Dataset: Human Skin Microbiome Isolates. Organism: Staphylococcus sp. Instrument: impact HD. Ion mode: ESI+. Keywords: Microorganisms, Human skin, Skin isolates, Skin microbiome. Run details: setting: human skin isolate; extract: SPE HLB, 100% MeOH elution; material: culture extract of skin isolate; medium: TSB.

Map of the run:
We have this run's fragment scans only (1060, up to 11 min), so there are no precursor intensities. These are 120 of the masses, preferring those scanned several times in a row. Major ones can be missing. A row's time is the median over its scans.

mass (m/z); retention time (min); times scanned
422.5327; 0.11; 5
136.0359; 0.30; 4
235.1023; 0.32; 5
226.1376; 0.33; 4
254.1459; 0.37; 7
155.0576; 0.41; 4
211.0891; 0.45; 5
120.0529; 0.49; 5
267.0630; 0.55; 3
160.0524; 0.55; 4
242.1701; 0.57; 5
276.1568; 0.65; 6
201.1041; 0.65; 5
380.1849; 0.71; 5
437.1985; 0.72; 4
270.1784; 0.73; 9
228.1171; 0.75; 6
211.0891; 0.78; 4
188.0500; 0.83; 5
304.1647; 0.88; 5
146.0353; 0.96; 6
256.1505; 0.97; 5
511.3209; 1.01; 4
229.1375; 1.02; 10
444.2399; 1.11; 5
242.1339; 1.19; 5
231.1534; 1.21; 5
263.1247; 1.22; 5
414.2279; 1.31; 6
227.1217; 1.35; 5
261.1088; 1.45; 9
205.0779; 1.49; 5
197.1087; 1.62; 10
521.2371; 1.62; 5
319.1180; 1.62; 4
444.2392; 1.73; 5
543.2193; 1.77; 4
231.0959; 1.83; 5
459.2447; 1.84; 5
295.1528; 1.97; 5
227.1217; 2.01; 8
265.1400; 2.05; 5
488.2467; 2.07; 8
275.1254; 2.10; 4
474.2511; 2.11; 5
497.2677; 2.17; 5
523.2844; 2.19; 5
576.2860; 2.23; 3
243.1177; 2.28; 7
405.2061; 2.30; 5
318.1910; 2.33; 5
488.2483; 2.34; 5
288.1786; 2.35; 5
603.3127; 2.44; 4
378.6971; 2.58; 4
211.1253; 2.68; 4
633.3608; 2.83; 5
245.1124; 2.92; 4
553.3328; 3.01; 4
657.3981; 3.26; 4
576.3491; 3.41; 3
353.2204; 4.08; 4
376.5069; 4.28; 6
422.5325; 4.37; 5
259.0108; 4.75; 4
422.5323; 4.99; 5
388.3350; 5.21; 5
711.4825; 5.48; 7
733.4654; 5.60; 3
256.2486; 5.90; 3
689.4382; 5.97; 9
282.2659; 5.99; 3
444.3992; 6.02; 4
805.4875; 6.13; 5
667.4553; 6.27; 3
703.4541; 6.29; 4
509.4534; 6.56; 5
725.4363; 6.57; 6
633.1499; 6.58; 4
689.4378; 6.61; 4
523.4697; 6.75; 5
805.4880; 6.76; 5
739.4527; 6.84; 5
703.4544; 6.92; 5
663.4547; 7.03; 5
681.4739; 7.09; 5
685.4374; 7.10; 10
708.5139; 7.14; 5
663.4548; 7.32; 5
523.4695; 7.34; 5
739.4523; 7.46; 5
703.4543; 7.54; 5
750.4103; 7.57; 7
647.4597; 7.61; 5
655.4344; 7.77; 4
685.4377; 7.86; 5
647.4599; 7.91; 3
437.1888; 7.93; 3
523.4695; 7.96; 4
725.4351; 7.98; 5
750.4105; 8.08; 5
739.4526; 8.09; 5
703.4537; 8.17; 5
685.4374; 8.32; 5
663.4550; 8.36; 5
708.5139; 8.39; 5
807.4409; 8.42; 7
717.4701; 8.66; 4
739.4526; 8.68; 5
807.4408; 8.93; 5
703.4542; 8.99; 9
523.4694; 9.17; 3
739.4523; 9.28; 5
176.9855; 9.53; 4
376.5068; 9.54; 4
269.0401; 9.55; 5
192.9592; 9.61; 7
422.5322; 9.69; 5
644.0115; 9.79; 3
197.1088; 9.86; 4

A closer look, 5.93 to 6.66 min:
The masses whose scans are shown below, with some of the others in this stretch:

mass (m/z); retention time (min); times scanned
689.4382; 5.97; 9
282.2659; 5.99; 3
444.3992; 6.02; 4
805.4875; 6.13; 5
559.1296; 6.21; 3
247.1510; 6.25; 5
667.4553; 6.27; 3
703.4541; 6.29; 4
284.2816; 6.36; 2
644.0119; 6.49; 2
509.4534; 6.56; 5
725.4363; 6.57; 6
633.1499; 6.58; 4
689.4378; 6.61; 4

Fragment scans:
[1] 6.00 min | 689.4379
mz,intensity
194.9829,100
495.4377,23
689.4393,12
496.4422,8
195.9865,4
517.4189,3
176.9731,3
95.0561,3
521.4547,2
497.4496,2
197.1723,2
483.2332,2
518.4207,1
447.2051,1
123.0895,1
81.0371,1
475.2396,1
The ion is C34H67NaO10P+. This ion alone may not settle the call.

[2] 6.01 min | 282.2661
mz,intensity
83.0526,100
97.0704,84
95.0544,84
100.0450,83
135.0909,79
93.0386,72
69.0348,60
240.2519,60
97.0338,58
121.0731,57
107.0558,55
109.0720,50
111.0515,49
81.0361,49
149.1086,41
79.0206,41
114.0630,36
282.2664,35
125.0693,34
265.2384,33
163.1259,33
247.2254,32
Mass differences fit NH3 to 265.2384.

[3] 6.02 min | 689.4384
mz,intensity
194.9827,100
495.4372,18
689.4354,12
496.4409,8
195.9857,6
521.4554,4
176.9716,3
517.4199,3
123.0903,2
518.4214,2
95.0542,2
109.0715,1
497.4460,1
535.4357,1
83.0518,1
Ion formula probably C34H67NaO10P+.
Fragment ions: m/z 495.4372 C29H60NaO4+; m/z 689.4354 precursor

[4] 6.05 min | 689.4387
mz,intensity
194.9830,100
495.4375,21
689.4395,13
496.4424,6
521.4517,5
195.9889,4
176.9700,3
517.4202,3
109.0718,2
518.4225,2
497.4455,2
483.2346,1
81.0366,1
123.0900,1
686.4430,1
Ion formula probably C34H67NaO10P+.

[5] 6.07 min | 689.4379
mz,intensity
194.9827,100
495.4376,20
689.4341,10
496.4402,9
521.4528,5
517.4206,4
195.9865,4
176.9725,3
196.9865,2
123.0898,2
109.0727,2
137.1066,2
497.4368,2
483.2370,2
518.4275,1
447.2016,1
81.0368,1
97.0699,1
Ion formula probably C34H67NaO10P+.
Fragment ions: m/z 495.4376 C29H60NaO4+; m/z 521.4528 C31H62NaO4+; m/z 689.4341 precursor

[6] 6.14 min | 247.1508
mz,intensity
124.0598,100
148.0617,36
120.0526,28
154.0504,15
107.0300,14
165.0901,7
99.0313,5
Unassigned.

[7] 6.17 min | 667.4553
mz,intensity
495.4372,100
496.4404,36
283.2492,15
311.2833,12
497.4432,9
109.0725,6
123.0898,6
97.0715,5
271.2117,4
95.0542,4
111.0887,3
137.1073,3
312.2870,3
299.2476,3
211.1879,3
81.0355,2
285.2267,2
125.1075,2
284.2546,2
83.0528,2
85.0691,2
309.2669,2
Ion formula probably C34H68O10P+. This scan alone may not settle the call.

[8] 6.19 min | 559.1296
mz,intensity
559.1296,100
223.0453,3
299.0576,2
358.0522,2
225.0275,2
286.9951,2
Ion formula probably C26H25ClN6NaO3S+. This scan alone may not settle the call. (p = 0.69).
Fragment ions: m/z 223.0453 C14H9NS+•; m/z 225.0275 C10H6N2NaO3+; m/z 559.1296 precursor
Structure candidates for C26H25ClN6O3S [M+Na]+, most likely first: N#CCCN(C1CCCC1)S(=O)(=O)c1ccc(Nc2ncc3c(n2)-c2ccc(Cl)cc2NC(=O)C3)cc1 0.08; [C-]#[N+]CCN(C1CCCC1)S(=O)(=O)c1ccc(Nc2ncc3c(n2)-c2ccc(Cl)cc2NC(=O)C3)cc1 0.03; none of these 0.89

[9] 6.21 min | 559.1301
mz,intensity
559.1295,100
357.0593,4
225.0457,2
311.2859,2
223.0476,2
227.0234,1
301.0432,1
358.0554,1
Ion formula probably C26H25ClN6NaO3S+. This scan alone may not settle the call. (p = 0.69).
Structure candidates for C26H25ClN6O3S [M+Na]+, most likely first: N#CCCN(C1CCCC1)S(=O)(=O)c1ccc(Nc2ncc3c(n2)-c2ccc(Cl)cc2NC(=O)C3)cc1 0.08; [C-]#[N+]CCN(C1CCCC1)S(=O)(=O)c1ccc(Nc2ncc3c(n2)-c2ccc(Cl)cc2NC(=O)C3)cc1 0.03; none of these 0.89

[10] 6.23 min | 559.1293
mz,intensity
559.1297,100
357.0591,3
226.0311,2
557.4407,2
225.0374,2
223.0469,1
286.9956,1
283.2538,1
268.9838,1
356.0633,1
Ion formula probably C26H25ClN6NaO3S+. This scan alone may not settle the call. (p = 0.69).
Fragment ions: m/z 357.0591 C22H13O3S+; m/z 559.1297 precursor
Structure candidates for C26H25ClN6O3S [M+Na]+, most likely first: N#CCCN(C1CCCC1)S(=O)(=O)c1ccc(Nc2ncc3c(n2)-c2ccc(Cl)cc2NC(=O)C3)cc1 0.08; [C-]#[N+]CCN(C1CCCC1)S(=O)(=O)c1ccc(Nc2ncc3c(n2)-c2ccc(Cl)cc2NC(=O)C3)cc1 0.03; none of these 0.89

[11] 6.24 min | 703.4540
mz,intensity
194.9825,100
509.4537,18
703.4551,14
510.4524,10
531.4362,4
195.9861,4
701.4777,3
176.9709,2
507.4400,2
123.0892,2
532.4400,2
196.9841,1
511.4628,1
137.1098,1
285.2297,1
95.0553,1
Ion formula probably C35H69NaO10P+.
Fragment ions: m/z 509.4537 C30H62NaO4+; m/z 703.4551 precursor

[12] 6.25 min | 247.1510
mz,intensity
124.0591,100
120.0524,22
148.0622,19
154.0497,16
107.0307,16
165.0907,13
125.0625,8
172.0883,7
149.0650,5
No confident match or formula.

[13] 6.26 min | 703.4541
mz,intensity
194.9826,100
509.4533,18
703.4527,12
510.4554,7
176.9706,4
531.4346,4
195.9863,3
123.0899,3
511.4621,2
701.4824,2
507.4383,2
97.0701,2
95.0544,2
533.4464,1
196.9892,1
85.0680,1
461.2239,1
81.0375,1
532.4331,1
Ion formula probably C35H69NaO10P+.
Fragment ions: m/z 509.4533 C30H62NaO4+; m/z 703.4527 precursor

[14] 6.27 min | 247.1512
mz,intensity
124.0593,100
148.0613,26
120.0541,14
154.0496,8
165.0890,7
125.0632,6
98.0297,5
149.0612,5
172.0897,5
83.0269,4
No confident match or formula.

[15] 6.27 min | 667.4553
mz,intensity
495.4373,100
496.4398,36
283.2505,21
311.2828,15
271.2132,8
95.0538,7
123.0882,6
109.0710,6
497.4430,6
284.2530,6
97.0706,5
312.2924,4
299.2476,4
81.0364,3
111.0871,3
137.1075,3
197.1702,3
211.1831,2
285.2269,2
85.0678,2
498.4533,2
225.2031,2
Ion formula probably C34H68O10P+. This scan alone may not settle the call.

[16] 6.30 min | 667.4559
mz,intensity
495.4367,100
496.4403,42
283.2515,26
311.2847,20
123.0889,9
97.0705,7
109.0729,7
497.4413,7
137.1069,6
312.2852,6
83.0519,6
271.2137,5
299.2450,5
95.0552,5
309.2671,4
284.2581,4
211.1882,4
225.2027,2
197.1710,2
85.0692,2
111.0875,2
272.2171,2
Ion formula probably C34H68O10P+. This scan alone may not settle the call.

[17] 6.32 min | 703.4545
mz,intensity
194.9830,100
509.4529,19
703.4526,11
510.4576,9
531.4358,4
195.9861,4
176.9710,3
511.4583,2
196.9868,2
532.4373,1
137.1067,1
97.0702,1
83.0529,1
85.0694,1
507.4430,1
Ion formula probably C35H69NaO10P+. This ion alone may not settle the call.

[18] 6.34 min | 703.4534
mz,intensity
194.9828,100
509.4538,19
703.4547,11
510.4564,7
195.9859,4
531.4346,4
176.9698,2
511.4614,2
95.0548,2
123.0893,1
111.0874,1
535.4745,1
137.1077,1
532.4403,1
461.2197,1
Ion formula probably C35H69NaO10P+. This ion alone may not settle the call.

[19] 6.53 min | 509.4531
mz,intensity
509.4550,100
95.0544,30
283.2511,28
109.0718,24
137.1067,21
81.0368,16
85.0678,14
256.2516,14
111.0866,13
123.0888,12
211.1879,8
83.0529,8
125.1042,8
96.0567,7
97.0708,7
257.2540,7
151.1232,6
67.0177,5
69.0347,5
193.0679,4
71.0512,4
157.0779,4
Low-mass fragments fit 151.1232 C9H15N2+, 67.0177 C4H3O+.

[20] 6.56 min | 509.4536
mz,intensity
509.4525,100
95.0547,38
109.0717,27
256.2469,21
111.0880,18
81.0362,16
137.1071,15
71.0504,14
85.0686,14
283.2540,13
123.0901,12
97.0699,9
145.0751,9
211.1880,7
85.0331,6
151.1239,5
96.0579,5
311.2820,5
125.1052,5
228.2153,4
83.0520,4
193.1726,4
Low-mass fragments fit 137.1071 C8H13N2+.

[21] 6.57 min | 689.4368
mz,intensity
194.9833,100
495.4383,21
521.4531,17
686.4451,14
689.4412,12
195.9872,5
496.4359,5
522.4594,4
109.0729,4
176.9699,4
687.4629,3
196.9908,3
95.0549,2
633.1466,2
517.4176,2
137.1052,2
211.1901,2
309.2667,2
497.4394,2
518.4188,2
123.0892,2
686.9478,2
Ion formula probably C34H67NaO10P+.
Fragment ions: m/z 495.4383 C29H60NaO4+; m/z 521.4531 C31H62NaO4+; m/z 689.4412 precursor

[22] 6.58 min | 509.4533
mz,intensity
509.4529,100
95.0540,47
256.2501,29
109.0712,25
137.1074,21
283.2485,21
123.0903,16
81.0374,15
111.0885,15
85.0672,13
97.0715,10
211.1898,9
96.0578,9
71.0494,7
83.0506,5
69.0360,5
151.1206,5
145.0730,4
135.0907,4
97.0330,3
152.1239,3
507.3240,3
Low-mass fragments fit 137.1074 C8H13N2+, 71.0494 C4H7O+.

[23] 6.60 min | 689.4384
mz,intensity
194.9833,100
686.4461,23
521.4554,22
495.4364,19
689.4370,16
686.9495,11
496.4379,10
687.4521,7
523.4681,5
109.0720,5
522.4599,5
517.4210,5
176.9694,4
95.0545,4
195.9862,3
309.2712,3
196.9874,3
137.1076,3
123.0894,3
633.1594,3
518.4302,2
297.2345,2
Ion formula probably C34H67NaO10P+.
Fragment ions: m/z 517.4210 C31H58NaO4+; m/z 523.4681 C31H64NaO4+; m/z 689.4370 precursor

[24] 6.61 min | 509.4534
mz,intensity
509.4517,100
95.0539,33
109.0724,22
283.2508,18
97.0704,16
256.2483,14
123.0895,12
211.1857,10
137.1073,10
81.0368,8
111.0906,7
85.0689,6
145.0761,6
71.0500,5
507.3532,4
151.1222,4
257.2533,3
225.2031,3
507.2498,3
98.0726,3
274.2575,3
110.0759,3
Low-mass fragments fit 145.0761 C9H9N2+, 137.1073 C8H13N2+.

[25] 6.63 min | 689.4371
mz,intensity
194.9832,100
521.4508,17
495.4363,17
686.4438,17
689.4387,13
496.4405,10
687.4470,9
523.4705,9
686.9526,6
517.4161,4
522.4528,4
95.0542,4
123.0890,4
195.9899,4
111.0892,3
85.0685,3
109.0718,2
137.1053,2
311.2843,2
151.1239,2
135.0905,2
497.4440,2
Ion formula probably C34H67NaO10P+.

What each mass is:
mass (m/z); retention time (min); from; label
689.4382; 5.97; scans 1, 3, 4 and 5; probably C34H67NaO10P+
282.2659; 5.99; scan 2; unlabelled
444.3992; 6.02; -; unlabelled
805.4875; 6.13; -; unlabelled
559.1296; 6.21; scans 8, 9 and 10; tentatively C26H25ClN6NaO3S+
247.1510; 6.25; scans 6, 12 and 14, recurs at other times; unlabelled (perhaps background, or a peak's tail)
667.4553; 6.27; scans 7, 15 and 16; tentatively C34H68O10P+
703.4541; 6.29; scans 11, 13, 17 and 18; tentatively C35H69NaO10P+
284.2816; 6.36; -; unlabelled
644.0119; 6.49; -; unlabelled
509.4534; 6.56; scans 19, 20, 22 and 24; unlabelled
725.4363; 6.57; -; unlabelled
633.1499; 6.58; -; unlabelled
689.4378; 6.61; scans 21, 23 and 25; tentatively C34H67NaO10P+